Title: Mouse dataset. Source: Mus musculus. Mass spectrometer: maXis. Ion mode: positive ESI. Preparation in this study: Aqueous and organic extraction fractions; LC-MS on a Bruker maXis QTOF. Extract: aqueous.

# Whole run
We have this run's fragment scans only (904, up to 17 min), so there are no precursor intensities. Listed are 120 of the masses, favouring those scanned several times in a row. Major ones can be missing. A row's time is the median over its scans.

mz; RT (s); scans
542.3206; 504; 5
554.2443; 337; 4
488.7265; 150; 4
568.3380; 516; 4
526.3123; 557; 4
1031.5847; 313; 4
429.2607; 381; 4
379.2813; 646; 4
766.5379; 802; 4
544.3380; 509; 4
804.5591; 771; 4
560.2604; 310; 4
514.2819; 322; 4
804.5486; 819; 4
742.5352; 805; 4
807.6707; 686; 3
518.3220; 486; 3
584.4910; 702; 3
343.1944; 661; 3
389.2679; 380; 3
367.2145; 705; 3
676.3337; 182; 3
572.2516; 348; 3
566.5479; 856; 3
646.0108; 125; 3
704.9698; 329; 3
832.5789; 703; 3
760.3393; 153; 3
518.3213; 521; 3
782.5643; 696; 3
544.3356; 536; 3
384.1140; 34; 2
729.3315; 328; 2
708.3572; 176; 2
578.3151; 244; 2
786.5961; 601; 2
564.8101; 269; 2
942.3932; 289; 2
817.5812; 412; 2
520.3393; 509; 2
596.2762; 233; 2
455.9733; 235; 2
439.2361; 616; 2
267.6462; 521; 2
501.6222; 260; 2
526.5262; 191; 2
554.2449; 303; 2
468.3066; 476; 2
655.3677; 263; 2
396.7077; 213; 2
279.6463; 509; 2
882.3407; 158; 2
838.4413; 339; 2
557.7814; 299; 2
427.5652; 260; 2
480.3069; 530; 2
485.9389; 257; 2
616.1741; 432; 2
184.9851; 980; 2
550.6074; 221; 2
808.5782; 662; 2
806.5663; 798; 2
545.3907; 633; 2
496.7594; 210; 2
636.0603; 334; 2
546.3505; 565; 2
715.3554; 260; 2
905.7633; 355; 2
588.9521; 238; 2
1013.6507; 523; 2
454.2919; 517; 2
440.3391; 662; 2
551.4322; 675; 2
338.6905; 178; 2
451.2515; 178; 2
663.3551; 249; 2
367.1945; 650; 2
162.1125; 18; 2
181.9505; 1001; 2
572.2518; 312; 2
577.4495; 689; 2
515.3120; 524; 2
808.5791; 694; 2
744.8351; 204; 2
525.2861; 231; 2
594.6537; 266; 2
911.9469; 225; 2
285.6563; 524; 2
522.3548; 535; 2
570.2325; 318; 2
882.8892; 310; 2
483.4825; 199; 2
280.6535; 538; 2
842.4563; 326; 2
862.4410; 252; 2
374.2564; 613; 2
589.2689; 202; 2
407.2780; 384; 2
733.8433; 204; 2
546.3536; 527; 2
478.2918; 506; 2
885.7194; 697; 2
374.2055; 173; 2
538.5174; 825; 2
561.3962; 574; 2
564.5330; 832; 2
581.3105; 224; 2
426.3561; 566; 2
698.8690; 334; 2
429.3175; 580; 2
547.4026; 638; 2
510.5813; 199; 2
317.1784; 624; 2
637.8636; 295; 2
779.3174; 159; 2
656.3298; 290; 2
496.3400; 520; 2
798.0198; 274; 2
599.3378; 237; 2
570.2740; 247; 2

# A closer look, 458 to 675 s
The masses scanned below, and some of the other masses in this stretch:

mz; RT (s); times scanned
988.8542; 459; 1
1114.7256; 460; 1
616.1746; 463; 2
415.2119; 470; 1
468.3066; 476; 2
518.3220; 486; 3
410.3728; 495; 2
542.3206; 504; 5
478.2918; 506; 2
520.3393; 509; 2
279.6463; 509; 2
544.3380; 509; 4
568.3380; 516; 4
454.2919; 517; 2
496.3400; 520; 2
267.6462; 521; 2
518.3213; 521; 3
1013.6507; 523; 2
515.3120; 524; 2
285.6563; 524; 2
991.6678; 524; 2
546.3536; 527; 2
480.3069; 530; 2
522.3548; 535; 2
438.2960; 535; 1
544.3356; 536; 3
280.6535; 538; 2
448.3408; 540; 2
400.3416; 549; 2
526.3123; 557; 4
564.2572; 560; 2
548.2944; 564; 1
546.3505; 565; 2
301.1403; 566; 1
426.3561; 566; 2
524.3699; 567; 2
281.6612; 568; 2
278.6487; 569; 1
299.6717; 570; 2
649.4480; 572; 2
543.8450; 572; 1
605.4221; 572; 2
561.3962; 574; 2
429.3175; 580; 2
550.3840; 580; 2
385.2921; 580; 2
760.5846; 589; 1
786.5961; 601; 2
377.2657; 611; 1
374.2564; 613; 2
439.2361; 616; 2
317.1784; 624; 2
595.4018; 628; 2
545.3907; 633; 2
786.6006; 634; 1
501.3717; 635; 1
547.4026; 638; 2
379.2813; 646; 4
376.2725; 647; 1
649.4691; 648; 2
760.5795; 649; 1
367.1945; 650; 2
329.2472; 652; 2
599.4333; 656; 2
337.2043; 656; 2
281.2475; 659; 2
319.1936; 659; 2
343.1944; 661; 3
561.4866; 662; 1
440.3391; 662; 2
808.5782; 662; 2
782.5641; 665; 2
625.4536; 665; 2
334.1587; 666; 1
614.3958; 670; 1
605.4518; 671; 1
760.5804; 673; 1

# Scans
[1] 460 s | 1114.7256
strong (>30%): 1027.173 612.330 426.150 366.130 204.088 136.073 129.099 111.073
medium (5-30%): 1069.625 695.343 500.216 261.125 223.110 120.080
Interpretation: Low-mass fragments fit 120.080 C8H10N+. Possible markers: 120.080 (phenylalanine immonium). No formula scored well. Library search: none.

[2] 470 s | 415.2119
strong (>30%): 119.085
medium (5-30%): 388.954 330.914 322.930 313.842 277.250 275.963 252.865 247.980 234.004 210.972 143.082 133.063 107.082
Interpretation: Ion formula probably C24H31O6+. Confidence 0.62.
Annotated peaks: m/z 119.085 C9H11+

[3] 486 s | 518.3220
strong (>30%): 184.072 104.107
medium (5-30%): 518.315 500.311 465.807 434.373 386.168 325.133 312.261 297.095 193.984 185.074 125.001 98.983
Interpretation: A weak lead: LPC 18:3, C26H48NO7P, [M+H]+. Confidence 0.59.
Annotated peaks: m/z 98.983 H4O4P+; m/z 104.107 C5H14NO+; m/z 184.072 C5H15NO4P+; m/z 193.984 C4H5NO6P+; m/z 500.311 C26H47NO6P+ loss of H2O

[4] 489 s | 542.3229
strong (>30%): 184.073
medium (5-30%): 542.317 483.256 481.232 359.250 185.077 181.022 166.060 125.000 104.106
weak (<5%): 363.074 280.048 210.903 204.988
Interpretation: Likely the lipid LPC 20:5 (C28H48NO7P, [M+H]+). Confidence 0.76.
Annotated peaks: m/z 104.106 C5H14NO+; m/z 125.000 C2H6O4P+; m/z 184.073 C5H15NO4P+; m/z 204.988 C6H6O6P+; m/z 542.317 precursor

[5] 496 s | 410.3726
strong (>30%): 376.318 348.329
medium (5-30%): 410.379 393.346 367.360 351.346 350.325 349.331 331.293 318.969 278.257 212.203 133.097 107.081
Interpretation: Neutral losses: NH3 to 393.346. Low-mass fragments fit 107.081 C3H11N2O2+. No formula scored well. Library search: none.

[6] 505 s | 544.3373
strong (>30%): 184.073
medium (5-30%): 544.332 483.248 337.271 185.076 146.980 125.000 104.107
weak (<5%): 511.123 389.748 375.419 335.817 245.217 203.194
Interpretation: C28H51NO7P+; most likely C28H50NO7P as [M+H]+. No structure assigned. Confidence 0.95.
Annotated peaks: m/z 104.107 C5H14NO+; m/z 125.000 C2H6O4P+; m/z 184.073 C5H15NO4P+; m/z 337.271 C21H37O3+; m/z 544.332 precursor

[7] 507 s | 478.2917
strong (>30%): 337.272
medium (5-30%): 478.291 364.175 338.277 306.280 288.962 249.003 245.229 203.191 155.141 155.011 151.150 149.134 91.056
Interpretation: Composition C23H45NO7P+; not identified further. Confidence 0.99.
Annotated peaks: m/z 155.011 C3H8O5P+; m/z 306.280 C20H36NO+ loss of C3H9O6P; m/z 337.272 C21H37O3+ loss of C2H8NO4P; m/z 478.291 precursor

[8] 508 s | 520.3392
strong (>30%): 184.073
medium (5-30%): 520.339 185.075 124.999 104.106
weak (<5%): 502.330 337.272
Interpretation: LPC 18:2, C26H50NO7P, [M+H]+; lysophosphatidylcholine by its class-specific fragments.
Annotated peaks: m/z 104.106 C5H14NO+; m/z 124.999 C2H6O4P+; m/z 184.073 C5H15NO4P+; m/z 502.330 C26H49NO6P+ loss of H2O; m/z 520.339 precursor

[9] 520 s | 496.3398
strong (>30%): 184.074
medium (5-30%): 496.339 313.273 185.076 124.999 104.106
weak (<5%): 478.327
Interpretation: Fragments are those of a lysophosphatidylcholine. Mass fits LPC 16:0, C24H50NO7P, as [M+H]+. Branching and the place of the chain on the backbone are not determined.
Annotated peaks: m/z 104.106 C5H14NO+; m/z 124.999 C2H6O4P+; m/z 313.273 C19H37O3+ loss of C5H14NO4P; m/z 478.327 C24H49NO6P+ loss of H2O; m/z 496.339 precursor

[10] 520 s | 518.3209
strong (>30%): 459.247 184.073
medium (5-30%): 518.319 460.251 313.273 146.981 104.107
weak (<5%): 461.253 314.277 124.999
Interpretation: Elutes with scan 9, and the two masses fit one molecule, C24H50NO7P, as [M+H]+ there and [M+Na]+ here. [M+Na]+ of LPC 16:0, C24H50NO7P. Confidence 0.94.
Annotated peaks: m/z 104.107 C5H14NO+; m/z 146.981 C2H5NaO4P+; m/z 313.273 C19H37O3+; m/z 459.247 C21H41NaO7P+ loss of C3H9N; m/z 518.319 precursor

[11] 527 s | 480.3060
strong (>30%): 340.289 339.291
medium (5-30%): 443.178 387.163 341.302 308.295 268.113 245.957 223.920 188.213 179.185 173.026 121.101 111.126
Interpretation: lysophosphatidylethanolamine; LPE 18:1; C23H46NO7P; [M+H]+. Double-bond position and branching are not determined.
Annotated peaks: m/z 121.101 C9H13+; m/z 308.295 C20H38NO+ loss of C3H9O6P; m/z 341.302 C21H41O3+ loss of C2H6NO4P

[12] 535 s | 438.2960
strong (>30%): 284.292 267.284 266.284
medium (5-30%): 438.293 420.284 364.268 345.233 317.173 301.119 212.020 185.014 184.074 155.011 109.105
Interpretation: Ion formula probably C21H45NO6P+.

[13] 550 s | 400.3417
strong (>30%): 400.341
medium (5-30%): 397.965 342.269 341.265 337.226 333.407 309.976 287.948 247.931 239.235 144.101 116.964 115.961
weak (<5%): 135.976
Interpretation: Composition C23H46NO4+; not identified further.

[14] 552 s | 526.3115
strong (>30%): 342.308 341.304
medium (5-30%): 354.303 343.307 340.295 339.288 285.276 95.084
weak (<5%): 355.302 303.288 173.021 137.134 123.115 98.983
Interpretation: Composition C24H49NO9P+; not identified further. Confidence 1.00.
Annotated peaks: m/z 285.276 C18H37O2+; m/z 339.288 C21H39O3+ loss of C3H10NO6P; m/z 341.304 C21H41O3+ loss of C3H8NO6P

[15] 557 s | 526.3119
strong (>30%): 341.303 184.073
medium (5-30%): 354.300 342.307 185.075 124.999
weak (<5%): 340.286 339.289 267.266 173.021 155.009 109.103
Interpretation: A weak lead: LPS 18:0, C24H48NO9P, [M+H]+. Confidence 0.56.
Annotated peaks: m/z 124.999 C2H6O4P+; m/z 184.073 C5H15NO4P+; m/z 341.303 C21H41O3+ loss of C3H8NO6P; m/z 354.300 C21H40NO3+ loss of C3H9O6P

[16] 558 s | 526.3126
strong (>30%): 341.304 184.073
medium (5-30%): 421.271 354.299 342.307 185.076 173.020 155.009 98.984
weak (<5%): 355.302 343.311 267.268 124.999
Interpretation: A weak lead: LPS 18:0, C24H48NO9P, [M+H]+. Confidence 0.57.
Annotated peaks: m/z 98.984 H4O4P+; m/z 124.999 C2H6O4P+; m/z 155.009 C3H8O5P+; m/z 173.020 C3H10O6P+; m/z 184.073 C5H15NO4P+; m/z 341.304 C21H41O3+ loss of C3H8NO6P; m/z 354.299 C21H40NO3+ loss of C3H9O6P; m/z 421.271 C21H42O6P+ loss of C3H7NO3

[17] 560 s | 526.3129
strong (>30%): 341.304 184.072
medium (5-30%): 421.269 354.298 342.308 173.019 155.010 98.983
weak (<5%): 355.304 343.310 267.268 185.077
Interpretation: A weak lead: LPS 18:0, C24H48NO9P, [M+H]+. Confidence 0.57.
Annotated peaks: m/z 98.983 H4O4P+; m/z 155.010 C3H8O5P+; m/z 173.019 C3H10O6P+; m/z 184.072 C5H15NO4P+; m/z 267.268 C18H35O+; m/z 341.304 C21H41O3+ loss of C3H8NO6P; m/z 354.298 C21H40NO3+ loss of C3H9O6P; m/z 421.269 C21H42O6P+ loss of C3H7NO3

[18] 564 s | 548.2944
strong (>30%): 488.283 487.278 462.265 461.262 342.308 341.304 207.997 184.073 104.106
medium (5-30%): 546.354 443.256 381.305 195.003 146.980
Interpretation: A weak lead: LPS 18:0, C24H48NO9P, [M+Na]+. Confidence 0.61.
Annotated peaks: m/z 104.106 C5H14NO+; m/z 146.980 C3HNO6+•; m/z 195.003 C3H9NaO6P+; m/z 207.997 C3H8NNaO6P+; m/z 341.304 C21H41O3+; m/z 443.256 C23H40O6P+; m/z 487.278 C23H45NaO7P+ loss of CH3NO2

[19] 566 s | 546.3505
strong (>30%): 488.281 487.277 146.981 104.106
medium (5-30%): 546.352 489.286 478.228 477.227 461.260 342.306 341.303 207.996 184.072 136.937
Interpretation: A weak lead: LPC 18:0, C26H54NO7P, [M+Na]+. Confidence 0.51.
Annotated peaks: m/z 104.106 C5H14NO+; m/z 146.981 C2H5NaO4P+; m/z 207.996 C3H8NNaO6P+; m/z 341.303 C21H41O3+; m/z 461.260 C21H43NaO7P+ loss of C5H11N; m/z 487.277 C23H45NaO7P+ loss of C3H9N; m/z 546.352 precursor

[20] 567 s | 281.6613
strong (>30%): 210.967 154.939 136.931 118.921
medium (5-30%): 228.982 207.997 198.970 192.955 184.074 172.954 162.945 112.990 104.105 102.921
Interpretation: Reads as inorganic or metal-containing ion. Confidence 0.80.

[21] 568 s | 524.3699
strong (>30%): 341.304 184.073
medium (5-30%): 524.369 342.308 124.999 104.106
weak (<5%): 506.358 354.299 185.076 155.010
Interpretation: Appears at about the same time as scan 19, and together they fit one molecule, C26H54NO7P, as [M+Na]+ there and [M+H]+ here. lysophosphatidylcholine; LPC 18:0; C26H54NO7P; [M+H]+. The spectrum gives chain length, not branching or attachment site.
Annotated peaks: m/z 104.106 C5H14NO+; m/z 124.999 C2H6O4P+; m/z 155.010 C3H8O5P+; m/z 184.073 C5H15NO4P+; m/z 341.304 C21H41O3+ loss of C5H14NO4P; m/z 506.358 C26H53NO6P+ loss of H2O; m/z 524.369 precursor

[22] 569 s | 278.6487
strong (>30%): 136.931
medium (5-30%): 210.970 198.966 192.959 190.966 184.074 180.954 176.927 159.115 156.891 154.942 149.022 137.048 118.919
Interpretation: No formula scored well. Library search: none.

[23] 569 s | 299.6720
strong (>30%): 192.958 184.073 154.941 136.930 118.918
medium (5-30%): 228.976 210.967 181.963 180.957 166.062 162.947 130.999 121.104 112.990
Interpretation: Reads as inorganic or metal-containing ion. Confidence 0.80.

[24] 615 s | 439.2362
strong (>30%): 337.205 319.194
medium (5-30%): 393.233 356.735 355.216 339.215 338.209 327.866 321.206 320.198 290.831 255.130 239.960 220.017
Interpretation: Ranked ion formulas (unconfirmed): C21H35N4O4S+, score 0.12. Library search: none.

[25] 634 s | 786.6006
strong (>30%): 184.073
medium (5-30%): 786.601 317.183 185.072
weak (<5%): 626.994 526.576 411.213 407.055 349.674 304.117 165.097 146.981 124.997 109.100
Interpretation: Composition C44H85NO8P+; not identified further. Confidence 0.98.
Annotated peaks: m/z 184.073 C5H15NO4P+; m/z 786.601 precursor

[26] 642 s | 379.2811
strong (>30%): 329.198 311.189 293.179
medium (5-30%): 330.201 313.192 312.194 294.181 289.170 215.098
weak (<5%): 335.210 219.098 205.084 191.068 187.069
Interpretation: Ion formula probably C23H39O4+. A better scan would help confirm this. Some main peaks are unassigned, so the spectrum may be mixed.

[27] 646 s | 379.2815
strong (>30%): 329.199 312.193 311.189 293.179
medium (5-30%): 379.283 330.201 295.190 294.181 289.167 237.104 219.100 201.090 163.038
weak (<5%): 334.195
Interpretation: Ion formula probably C23H39O4+. A better scan would help confirm this. Some main peaks are unassigned, so the spectrum may be mixed.

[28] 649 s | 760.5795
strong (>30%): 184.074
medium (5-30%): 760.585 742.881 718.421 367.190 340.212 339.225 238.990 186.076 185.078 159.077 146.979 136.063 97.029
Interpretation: C42H83NO8P+; most likely C42H82NO8P as [M+H]+. No structure assigned. Confidence 0.87.
Annotated peaks: m/z 97.029 C5H5O2+; m/z 340.212 C18H30NO5+; m/z 760.585 precursor

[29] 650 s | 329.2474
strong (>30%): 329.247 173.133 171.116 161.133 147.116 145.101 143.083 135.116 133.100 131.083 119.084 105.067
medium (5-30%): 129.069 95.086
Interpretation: Composition C22H33O2+; not identified further. Confidence 1.00.
Annotated peaks: m/z 95.086 C7H11+; m/z 119.084 C9H11+; m/z 129.069 C10H9+; m/z 133.100 C10H13+ loss of C12H20O2; m/z 135.116 C10H15+ loss of C12H18O2; m/z 145.101 C11H13+ loss of C11H20O2; m/z 147.116 C11H15+ loss of C11H18O2; m/z 161.133 C12H17+ loss of C10H16O2; m/z 171.116 C13H15+ loss of C9H18O2; m/z 173.133 C13H17+ loss of C9H16O2; m/z 329.247 precursor

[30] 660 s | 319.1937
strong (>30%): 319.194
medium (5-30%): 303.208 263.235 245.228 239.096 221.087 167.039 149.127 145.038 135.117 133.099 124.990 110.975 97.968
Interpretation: Low-mass fragments fit 149.127 C6H17N2O2+, 135.117 C10H15+. No formula scored well. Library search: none.

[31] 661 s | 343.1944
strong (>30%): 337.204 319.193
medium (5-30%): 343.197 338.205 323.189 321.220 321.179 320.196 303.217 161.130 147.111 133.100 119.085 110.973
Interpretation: Low-mass fragments fit 147.111 C6H15N2O2+, 133.100 C10H13+, 119.085 C9H11+. No formula scored well. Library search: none.

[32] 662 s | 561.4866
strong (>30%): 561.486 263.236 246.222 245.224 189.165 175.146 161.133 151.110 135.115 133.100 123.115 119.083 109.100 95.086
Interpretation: Composition C36H65O4+; not identified further.

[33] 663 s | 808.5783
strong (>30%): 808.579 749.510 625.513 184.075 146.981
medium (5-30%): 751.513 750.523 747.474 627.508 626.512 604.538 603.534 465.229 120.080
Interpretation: C44H84NNaO8P+; most likely C44H84NO8P as [M+Na]+. No structure assigned. Confidence 0.74. Class: Glycerophospholipids.
Annotated peaks: m/z 120.080 C8H10N+; m/z 146.981 C2H5NaO4P+; m/z 184.075 C12H10NO+; m/z 749.510 C41H75NaO8P+ loss of C3H9N; m/z 808.579 precursor

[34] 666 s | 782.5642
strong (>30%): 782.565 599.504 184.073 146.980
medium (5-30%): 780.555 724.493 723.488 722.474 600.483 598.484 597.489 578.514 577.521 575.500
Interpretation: Ion formula probably C42H82NNaO8P+. Confidence 0.80.
Annotated peaks: m/z 597.489 C39H65O4+; m/z 599.504 C39H67O4+; m/z 723.488 C39H73NaO8P+ loss of C3H9N; m/z 782.565 precursor

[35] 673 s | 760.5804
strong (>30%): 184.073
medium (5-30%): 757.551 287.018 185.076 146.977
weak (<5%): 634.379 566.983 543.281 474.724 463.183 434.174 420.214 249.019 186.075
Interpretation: [M+H]+ of PC 34:1, C42H82NO8P. Confidence 1.00.
Annotated peaks: m/z 184.073 C5H15NO4P+

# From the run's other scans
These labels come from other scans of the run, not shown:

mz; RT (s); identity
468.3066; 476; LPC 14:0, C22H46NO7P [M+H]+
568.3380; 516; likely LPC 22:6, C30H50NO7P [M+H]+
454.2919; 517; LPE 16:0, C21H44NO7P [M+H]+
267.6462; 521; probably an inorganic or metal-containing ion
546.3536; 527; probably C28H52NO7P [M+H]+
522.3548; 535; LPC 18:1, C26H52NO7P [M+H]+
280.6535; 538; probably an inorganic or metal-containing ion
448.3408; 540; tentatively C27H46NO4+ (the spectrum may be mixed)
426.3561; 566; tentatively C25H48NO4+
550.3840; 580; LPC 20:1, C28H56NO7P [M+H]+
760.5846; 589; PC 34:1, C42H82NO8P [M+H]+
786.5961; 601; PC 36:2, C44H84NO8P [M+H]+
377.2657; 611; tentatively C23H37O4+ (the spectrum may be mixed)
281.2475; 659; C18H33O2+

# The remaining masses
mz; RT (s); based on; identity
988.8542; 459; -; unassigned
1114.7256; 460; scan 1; unassigned
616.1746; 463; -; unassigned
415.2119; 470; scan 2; tentatively C24H31O6+
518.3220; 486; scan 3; tentatively LPC 18:3, C26H48NO7P [M+H]+
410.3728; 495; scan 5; unassigned
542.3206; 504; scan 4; likely LPC 20:5, C28H48NO7P [M+H]+
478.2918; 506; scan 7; C23H45NO7P+
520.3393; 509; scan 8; LPC 18:2, C26H50NO7P [M+H]+
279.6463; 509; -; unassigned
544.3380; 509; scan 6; probably C28H50NO7P [M+H]+
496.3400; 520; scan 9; LPC 16:0, C24H50NO7P [M+H]+
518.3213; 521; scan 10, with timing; probably [M+Na]+ of the molecule that gives 496.3400 (LPC 16:0)
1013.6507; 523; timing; probably [2M+Na]+ of the molecule that gives 496.3400 (LPC 16:0)
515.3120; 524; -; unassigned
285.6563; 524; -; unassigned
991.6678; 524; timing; probably [2M+H]+ of the molecule that gives 496.3400 (LPC 16:0)
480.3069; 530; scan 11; LPE 18:1, C23H46NO7P [M+H]+
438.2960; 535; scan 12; tentatively C21H45NO6P+
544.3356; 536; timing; probably [M+Na]+ of the molecule that gives 522.3548 (LPC 18:1)
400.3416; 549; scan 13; probably C23H46NO4+
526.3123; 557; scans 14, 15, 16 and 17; tentatively LPS 18:0, C24H48NO9P [M+H]+
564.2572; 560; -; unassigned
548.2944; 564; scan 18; tentatively LPS 18:0, C24H48NO9P [M+Na]+
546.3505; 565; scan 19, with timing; probably [M+Na]+ of the molecule that gives 524.3699 (LPC 18:0)
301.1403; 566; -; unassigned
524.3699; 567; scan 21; LPC 18:0, C26H54NO7P [M+H]+
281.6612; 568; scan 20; probably an inorganic or metal-containing ion
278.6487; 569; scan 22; unassigned
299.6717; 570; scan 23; probably an inorganic or metal-containing ion
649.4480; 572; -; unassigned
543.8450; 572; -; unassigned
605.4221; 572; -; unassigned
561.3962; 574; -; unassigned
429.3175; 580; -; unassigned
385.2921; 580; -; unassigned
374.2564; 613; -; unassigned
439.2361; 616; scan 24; unassigned
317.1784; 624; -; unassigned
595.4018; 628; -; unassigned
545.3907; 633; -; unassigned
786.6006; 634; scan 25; C44H85NO8P+
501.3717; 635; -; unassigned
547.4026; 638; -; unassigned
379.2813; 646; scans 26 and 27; tentatively C23H39O4+ (the spectrum may be mixed)
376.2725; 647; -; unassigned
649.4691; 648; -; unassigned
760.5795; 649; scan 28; probably C42H82NO8P [M+H]+
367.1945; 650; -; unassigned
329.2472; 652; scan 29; C22H33O2+
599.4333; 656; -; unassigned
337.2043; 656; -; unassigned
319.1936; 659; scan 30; unassigned
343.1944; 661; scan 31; unassigned
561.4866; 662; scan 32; probably C36H65O4+
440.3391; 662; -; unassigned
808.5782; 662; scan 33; probably C44H84NO8P [M+Na]+
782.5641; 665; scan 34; tentatively C42H82NNaO8P+
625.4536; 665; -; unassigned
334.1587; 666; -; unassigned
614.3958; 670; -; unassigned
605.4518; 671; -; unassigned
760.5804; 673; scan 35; PC 34:1, C42H82NO8P [M+H]+

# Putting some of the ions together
- At 520 s, 4 masses probably come from one molecule, LPC 16:0 (C24H50NO7P): 496.3400 [M+H]+, 518.3213 [M+Na]+, 991.6678 [2M+H]+ and 1013.6507 [2M+Na]+.
- At 535 s, 2 masses probably come from one molecule, LPC 18:1 (C26H52NO7P): 522.3548 [M+H]+ and 544.3356 [M+Na]+.
- At 567 s, 2 masses probably come from one molecule, LPC 18:0 (C26H54NO7P): 524.3699 [M+H]+ and 546.3505 [M+Na]+.